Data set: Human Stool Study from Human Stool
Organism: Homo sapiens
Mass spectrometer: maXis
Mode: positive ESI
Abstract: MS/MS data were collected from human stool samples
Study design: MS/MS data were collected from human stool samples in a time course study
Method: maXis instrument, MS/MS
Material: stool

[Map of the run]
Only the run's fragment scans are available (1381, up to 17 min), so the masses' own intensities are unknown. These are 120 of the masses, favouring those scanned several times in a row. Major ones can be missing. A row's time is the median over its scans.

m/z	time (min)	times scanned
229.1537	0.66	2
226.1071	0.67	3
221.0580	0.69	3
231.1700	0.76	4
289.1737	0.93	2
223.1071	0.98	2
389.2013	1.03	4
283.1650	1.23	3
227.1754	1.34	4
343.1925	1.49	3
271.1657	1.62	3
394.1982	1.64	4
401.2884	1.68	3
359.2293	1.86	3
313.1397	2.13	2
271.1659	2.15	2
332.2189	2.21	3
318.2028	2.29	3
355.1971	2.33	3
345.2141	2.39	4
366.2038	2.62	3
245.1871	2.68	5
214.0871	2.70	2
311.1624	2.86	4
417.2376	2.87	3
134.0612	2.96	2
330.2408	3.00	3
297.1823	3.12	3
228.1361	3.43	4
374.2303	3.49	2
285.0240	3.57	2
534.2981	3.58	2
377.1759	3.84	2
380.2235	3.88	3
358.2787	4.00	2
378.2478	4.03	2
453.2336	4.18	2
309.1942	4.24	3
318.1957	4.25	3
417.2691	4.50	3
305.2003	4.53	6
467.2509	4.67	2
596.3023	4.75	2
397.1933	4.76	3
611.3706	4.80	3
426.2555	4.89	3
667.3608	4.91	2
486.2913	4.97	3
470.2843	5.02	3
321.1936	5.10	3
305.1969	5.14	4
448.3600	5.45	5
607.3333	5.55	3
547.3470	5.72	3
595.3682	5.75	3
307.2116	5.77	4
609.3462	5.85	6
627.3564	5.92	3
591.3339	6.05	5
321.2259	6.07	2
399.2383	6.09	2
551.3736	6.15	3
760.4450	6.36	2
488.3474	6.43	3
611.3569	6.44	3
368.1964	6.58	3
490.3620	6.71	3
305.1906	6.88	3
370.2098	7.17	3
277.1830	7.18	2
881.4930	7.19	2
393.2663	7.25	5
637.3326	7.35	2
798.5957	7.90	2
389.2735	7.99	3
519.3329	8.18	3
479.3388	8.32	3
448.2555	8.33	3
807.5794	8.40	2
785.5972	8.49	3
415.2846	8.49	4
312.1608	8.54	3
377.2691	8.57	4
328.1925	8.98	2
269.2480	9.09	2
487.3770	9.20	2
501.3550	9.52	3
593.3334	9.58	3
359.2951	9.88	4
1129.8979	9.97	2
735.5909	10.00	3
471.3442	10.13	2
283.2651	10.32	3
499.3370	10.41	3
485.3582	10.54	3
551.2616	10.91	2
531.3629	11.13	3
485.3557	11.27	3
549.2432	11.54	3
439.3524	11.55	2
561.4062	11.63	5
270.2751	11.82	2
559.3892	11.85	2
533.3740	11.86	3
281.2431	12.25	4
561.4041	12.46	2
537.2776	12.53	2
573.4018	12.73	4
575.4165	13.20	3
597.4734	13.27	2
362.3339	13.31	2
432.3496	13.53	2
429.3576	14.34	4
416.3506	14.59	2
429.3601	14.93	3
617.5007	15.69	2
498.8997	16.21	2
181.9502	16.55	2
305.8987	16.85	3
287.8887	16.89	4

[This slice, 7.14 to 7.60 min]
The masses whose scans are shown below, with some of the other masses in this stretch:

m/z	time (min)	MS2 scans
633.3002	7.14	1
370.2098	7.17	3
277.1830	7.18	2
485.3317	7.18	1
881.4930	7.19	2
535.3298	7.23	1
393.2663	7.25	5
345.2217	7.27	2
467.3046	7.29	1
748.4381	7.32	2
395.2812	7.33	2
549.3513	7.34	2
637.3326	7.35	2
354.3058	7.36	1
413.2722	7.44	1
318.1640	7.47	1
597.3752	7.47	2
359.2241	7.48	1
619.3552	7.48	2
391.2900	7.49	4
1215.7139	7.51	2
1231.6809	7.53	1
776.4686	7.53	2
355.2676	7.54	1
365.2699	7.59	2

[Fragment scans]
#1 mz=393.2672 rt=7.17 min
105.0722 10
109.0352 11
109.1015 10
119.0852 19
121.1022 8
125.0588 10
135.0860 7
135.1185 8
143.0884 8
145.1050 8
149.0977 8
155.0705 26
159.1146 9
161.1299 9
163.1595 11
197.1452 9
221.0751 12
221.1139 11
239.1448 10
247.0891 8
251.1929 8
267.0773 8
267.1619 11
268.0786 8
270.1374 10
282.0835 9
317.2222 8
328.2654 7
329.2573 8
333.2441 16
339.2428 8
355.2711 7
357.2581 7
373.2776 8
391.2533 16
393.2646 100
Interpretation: Best ion formula, uncertain: C23H37O5+. This scan alone may not settle the call.

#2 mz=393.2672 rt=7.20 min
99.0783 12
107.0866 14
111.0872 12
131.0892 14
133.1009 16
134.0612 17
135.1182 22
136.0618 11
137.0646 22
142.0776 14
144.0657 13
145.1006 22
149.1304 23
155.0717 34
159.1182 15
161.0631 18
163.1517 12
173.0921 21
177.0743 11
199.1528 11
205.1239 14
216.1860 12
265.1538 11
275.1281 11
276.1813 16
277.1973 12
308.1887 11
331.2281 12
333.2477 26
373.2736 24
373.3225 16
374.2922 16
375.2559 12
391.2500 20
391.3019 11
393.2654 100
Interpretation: Best ion formula, uncertain: C23H37O5+. This scan alone may not settle the call. Some main peaks are unassigned, so the spectrum may be mixed.

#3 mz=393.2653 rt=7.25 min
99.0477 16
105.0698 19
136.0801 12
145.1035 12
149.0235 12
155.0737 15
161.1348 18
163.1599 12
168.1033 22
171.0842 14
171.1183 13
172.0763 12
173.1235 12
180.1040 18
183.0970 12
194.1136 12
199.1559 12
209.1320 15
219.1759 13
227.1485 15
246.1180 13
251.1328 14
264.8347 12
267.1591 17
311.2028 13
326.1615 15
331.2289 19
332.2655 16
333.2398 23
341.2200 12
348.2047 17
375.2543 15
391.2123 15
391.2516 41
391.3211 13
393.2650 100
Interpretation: Best ion formula, uncertain: C23H37O5+. This scan alone may not settle the call.

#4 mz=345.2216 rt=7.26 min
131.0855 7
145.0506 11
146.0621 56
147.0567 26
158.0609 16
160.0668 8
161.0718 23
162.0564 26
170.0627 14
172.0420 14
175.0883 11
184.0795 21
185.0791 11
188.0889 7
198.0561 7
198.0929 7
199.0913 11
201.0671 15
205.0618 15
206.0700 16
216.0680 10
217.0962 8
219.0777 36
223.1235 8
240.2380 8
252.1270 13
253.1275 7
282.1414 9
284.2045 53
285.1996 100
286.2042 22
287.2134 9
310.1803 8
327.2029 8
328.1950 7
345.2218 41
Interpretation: Best ion formula, uncertain: C20H29N2O3+. This scan alone may not settle the call.
Fragment ions:
  345.2218: C20H29N2O3+ precursor
  328.1950: C20H26NO3+
  310.1803: C20H24NO2+
  287.2134: C18H27N2O+
  285.1996: C18H25N2O+
  284.2045: C19H26NO+
  219.0777: C11H11N2O3+
  217.0962: C12H13N2O2+
  216.0680: C12H10NO3+
  205.0618: C10H9N2O3+
  201.0671: C11H9N2O2+
  198.0929: C13H12NO+
  175.0883: C10H11N2O+
  162.0564: C9H8NO2+
  161.0718: C9H9N2O+
  158.0609: C10H8NO+
  147.0567: C8H7N2O+
  146.0621: C9H8NO+
  131.0855: C10H11+

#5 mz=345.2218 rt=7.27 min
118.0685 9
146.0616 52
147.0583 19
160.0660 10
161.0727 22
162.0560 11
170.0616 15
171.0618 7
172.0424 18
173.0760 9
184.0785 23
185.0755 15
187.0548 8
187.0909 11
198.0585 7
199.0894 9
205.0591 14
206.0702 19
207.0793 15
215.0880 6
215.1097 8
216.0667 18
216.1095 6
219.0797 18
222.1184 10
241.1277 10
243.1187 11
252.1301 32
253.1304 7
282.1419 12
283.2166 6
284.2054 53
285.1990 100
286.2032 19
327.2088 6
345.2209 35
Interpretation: Best ion formula, uncertain: C20H29N2O3+. This scan alone may not settle the call.
Fragment ions:
  345.2209: C20H29N2O3+ precursor
  327.2088: C20H27N2O2+
  285.1990: C18H25N2O+
  283.2166: C19H27N2+
  216.0667: C12H10NO3+
  215.1097: C14H15O2+
  207.0793: C10H11N2O3+
  205.0591: C10H9N2O3+
  199.0894: C12H11N2O+
  170.0616: C11H8NO+
  162.0560: C9H8NO2+
  161.0727: C9H9N2O+
  146.0616: C9H8NO+

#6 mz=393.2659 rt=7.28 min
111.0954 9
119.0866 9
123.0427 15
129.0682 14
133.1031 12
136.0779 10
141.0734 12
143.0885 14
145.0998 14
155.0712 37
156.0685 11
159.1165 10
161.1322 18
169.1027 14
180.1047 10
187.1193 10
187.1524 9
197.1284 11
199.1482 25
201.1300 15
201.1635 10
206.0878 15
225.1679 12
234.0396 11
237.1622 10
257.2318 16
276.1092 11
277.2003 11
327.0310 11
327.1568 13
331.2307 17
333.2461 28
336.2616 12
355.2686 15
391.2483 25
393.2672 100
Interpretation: Best ion formula, uncertain: C23H37O5+. This scan alone may not settle the call.

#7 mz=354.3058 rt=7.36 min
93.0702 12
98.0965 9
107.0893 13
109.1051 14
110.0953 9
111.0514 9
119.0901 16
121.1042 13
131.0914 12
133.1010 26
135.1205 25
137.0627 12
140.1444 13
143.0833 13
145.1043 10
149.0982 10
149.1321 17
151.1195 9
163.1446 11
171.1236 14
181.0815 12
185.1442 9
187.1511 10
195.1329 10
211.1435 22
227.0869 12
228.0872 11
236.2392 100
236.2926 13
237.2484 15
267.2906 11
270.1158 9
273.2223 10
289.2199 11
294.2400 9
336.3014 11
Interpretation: Best ion formula, uncertain: C21H40NO3+. This scan alone may not settle the call. Some main peaks are unassigned, so the spectrum may be mixed.

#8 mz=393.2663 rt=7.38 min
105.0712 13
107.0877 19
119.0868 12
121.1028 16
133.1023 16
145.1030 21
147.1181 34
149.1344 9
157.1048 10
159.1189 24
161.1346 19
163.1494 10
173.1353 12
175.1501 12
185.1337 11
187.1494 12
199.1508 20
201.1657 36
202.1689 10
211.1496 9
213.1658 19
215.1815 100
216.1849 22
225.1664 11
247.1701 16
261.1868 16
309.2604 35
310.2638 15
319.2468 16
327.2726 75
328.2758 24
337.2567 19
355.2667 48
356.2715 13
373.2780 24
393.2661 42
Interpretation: Best ion formula, uncertain: C23H37O5+. This scan alone may not settle the call.
Fragment ions:
  393.2661: C23H37O5+ precursor
  261.1868: C17H25O2+
  247.1701: C16H23O2+
  215.1815: C16H23+
  213.1658: C16H21+
  211.1496: C16H19+
  201.1657: C15H21+
  199.1508: C15H19+
  187.1494: C14H19+
  185.1337: C14H17+
  175.1501: C13H19+
  163.1494: C12H19+
  161.1346: C12H17+
  159.1189: C12H15+
  149.1344: C11H17+
  147.1181: C11H15+
  145.1030: C11H13+
  133.1023: C10H13+
  121.1028: C9H13+
  119.0868: C9H11+
  107.0877: C8H11+
  105.0712: C8H9+

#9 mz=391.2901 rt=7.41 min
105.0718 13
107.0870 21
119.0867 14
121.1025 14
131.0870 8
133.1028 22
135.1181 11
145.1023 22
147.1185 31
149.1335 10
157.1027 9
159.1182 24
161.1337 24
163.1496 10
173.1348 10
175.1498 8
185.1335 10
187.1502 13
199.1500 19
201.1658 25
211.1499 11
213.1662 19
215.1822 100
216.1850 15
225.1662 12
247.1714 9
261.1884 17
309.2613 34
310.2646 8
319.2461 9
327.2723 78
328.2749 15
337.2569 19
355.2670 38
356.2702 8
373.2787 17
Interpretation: Ion C24H39O4+, likely [M+H]+ of C24H38O4; structure open. Likely class: Steroids and steroid derivatives.
Fragment ions:
  373.2787: C24H37O3+
  355.2670: C24H35O2+
  337.2569: C24H33O+
  327.2723: C23H35O+
  319.2461: C24H31+
  309.2613: C23H33+
  261.1884: C17H25O2+
  247.1714: C16H23O2+
  215.1822: C16H23+
  213.1662: C16H21+
  211.1499: C16H19+
  201.1658: C15H21+
  199.1500: C15H19+
  187.1502: C14H19+
  185.1335: C14H17+
  175.1498: C13H19+
  173.1348: C13H17+
  163.1496: C12H19+
  161.1337: C12H17+
  159.1182: C12H15+
  157.1027: C12H13+
  149.1335: C11H17+
  147.1185: C11H15+
  145.1023: C11H13+
  135.1181: C10H15+
  133.1028: C10H13+
  131.0870: C10H11+
  121.1025: C9H13+
  119.0867: C9H11+
  107.0870: C8H11+
  105.0718: C8H9+

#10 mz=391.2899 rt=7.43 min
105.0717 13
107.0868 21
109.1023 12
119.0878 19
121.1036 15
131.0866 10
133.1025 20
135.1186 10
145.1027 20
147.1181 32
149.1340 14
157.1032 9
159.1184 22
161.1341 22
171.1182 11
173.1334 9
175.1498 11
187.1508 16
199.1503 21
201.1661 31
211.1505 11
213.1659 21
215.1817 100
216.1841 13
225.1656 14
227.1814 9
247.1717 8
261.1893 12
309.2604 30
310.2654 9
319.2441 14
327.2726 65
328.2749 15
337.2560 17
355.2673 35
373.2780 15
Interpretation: Ion C24H39O4+, likely [M+H]+ of C24H38O4; structure open.
Fragment ions:
  373.2780: C24H37O3+
  355.2673: C24H35O2+
  337.2560: C24H33O+
  327.2726: C23H35O+
  319.2441: C24H31+
  309.2604: C23H33+
  247.1717: C16H23O2+
  227.1814: C17H23+
  215.1817: C16H23+
  213.1659: C16H21+
  211.1505: C16H19+
  201.1661: C15H21+
  199.1503: C15H19+
  187.1508: C14H19+
  175.1498: C13H19+
  173.1334: C13H17+
  171.1182: C13H15+
  161.1341: C12H17+
  159.1184: C12H15+
  157.1032: C12H13+
  149.1340: C11H17+
  147.1181: C11H15+
  145.1027: C11H13+
  135.1186: C10H15+
  133.1025: C10H13+
  131.0866: C10H11+
  109.1023: C8H13+
  107.0868: C8H11+
  105.0717: C8H9+

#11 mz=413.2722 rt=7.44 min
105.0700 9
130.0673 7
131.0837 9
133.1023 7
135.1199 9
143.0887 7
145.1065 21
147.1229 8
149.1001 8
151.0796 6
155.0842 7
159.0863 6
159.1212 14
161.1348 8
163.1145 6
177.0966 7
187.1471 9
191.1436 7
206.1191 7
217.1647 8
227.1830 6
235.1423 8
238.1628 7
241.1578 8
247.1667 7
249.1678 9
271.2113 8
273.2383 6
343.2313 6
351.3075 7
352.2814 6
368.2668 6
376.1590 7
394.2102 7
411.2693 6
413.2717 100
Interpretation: Elutes with scan 9, and the two masses fit one molecule, C24H38O4, as [M+H]+ there and [M+Na]+ here. That would make the ion C24H38NaO4+.

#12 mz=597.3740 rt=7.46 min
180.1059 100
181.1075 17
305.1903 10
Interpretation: Best ion formula, uncertain: C33H49N4O6+. This scan alone may not settle the call.

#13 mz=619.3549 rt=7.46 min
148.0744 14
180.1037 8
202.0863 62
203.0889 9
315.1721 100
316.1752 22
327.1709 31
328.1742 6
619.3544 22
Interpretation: [M+Na]+ of C33H48N4O6, probably Stercobilinogen, CCC1C(=O)NC(Cc2[nH]c(Cc3[nH]c(CC4NC(=O)C(C)C4CC)c(C)c3CCC(=O)O)c(CCC(=O)O)c2C)C1C.
Fragment ions:
  619.3544: C33H48N4NaO6+ precursor
  180.1037: C10H14NO2+
Chance of each structure for C33H48N4O6 [M+Na]+:
  0.76 Stercobilinogen, CCC1C(=O)NC(Cc2[nH]c(Cc3[nH]c(CC4NC(=O)C(C)C4CC)c(C)c3CCC(=O)O)c(CCC(=O)O)c2C)C1C
  0.24 not listed

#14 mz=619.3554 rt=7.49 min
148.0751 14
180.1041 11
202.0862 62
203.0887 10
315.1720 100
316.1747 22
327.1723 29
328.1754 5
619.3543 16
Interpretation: [M+Na]+ of C33H48N4O6, probably Stercobilinogen, CCC1C(=O)NC(Cc2[nH]c(Cc3[nH]c(CC4NC(=O)C(C)C4CC)c(C)c3CCC(=O)O)c(CCC(=O)O)c2C)C1C.
Fragment ions:
  619.3543: C33H48N4NaO6+ precursor
  180.1041: C10H14NO2+
Chance of each structure for C33H48N4O6 [M+Na]+:
  0.76 Stercobilinogen, CCC1C(=O)NC(Cc2[nH]c(Cc3[nH]c(CC4NC(=O)C(C)C4CC)c(C)c3CCC(=O)O)c(CCC(=O)O)c2C)C1C
  0.24 not listed

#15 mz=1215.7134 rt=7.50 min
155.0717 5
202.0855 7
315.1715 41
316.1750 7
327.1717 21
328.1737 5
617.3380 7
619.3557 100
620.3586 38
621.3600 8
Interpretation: Elutes with scan 13, and the two masses fit one molecule, C33H48N4O6, as [M+Na]+ there and [2M+Na]+ here. That would make the ion C66H96N8NaO12+.

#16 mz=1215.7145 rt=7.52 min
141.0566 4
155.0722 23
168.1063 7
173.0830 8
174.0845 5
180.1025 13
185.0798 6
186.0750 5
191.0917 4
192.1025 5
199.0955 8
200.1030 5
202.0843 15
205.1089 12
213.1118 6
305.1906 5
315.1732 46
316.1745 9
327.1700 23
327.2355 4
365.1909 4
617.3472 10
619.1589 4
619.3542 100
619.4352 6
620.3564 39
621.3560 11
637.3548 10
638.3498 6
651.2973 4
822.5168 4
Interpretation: Appears at about the same time as scan 13, and the two masses fit one molecule, C33H48N4O6, as [M+Na]+ there and [2M+Na]+ here. So this ion is probably C66H96N8NaO12+.

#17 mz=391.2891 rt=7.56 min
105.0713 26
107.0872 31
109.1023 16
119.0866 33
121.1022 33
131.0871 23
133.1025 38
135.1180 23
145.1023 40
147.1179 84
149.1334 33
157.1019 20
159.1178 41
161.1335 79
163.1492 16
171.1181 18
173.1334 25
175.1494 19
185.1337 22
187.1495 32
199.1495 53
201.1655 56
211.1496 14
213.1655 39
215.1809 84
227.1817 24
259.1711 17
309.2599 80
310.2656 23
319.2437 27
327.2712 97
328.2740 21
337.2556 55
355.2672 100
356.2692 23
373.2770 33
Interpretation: [M+H]+ of C24H38O4; best candidate, uncertain: 12-Ketolithocholic acid, CC(CCC(=O)O)C1CCC2C3CCC4CC(O)CCC4(C)C3CC(=O)C12C. This scan alone may not settle the call.
Fragment ions:
  373.2770: C24H37O3+
  355.2672: C24H35O2+
  337.2556: C24H33O+
  327.2712: C23H35O+
  319.2437: C24H31+
  309.2599: C23H33+
  259.1711: C17H23O2+
  227.1817: C17H23+
  215.1809: C16H23+
  213.1655: C16H21+
  211.1496: C16H19+
  201.1655: C15H21+
  199.1495: C15H19+
  187.1495: C14H19+
  185.1337: C14H17+
  175.1494: C13H19+
  173.1334: C13H17+
  171.1181: C13H15+
  163.1492: C12H19+
  161.1335: C12H17+
  159.1178: C12H15+
  157.1019: C12H13+
  149.1334: C11H17+
  147.1179: C11H15+
  145.1023: C11H13+
  135.1180: C10H15+
  133.1025: C10H13+
  131.0871: C10H11+
  121.1022: C9H13+
  119.0866: C9H11+
  109.1023: C8H13+
  107.0872: C8H11+
  105.0713: C8H9+
Chance of each structure for C24H38O4 [M+H]+:
  0.51 12-Ketolithocholic acid, CC(CCC(=O)O)C1CCC2C3CCC4CC(O)CCC4(C)C3CC(=O)C12C
  0.05 CC(CC(O)C(=O)O)C1CCC2C3CCC4CCCCC4(C)C3CC(=O)C12C
  0.04 7beta-Hydroxy-12-oxo-5beta-cholan-24-oic Acid, CC(CCC(=O)O)C1CCC2C3C(O)CC4CCCCC4(C)C3CC(=O)C12C
  0.40 not listed

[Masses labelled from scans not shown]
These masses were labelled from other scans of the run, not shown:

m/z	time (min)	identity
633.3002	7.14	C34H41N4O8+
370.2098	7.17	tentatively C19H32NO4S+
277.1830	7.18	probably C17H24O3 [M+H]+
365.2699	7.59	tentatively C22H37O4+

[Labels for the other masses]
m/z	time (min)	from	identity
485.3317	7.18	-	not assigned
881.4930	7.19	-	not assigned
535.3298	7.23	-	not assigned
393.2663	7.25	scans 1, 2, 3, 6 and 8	tentatively C23H37O5+
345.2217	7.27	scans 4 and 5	tentatively C20H29N2O3+
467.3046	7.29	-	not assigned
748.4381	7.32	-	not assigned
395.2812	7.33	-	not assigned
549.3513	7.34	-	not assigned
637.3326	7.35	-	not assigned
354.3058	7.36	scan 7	tentatively C21H40NO3+ (the spectrum may be mixed)
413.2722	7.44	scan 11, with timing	probably [M+Na]+ of the molecule that gives 391.2900 (tentatively 12-Ketolithocholic acid)
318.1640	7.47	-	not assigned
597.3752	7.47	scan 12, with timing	probably [M+H]+ of the molecule that gives 619.3552 (likely Stercobilinogen)
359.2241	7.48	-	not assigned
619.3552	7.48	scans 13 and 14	likely Stercobilinogen, C33H48N4O6 [M+Na]+
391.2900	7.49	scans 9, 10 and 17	tentatively 12-Ketolithocholic acid, C24H38O4 [M+H]+
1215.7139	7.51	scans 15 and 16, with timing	probably [2M+Na]+ of the molecule that gives 619.3552 (likely Stercobilinogen)
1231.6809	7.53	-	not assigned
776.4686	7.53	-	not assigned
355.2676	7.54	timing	probably [M+H-2H2O]+ of the molecule that gives 391.2900 (tentatively 12-Ketolithocholic acid)

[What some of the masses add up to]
- At 7.48 min, 3 masses probably come from one molecule, likely Stercobilinogen (C33H48N4O6): 619.3552 [M+Na]+, 597.3752 [M+H]+ and 1215.7139 [2M+Na]+.
- At 7.49 min, 3 masses probably come from one molecule, tentatively 12-Ketolithocholic acid (C24H38O4): 391.2900 [M+H]+, 413.2722 [M+Na]+ and 355.2676 [M+H-2H2O]+.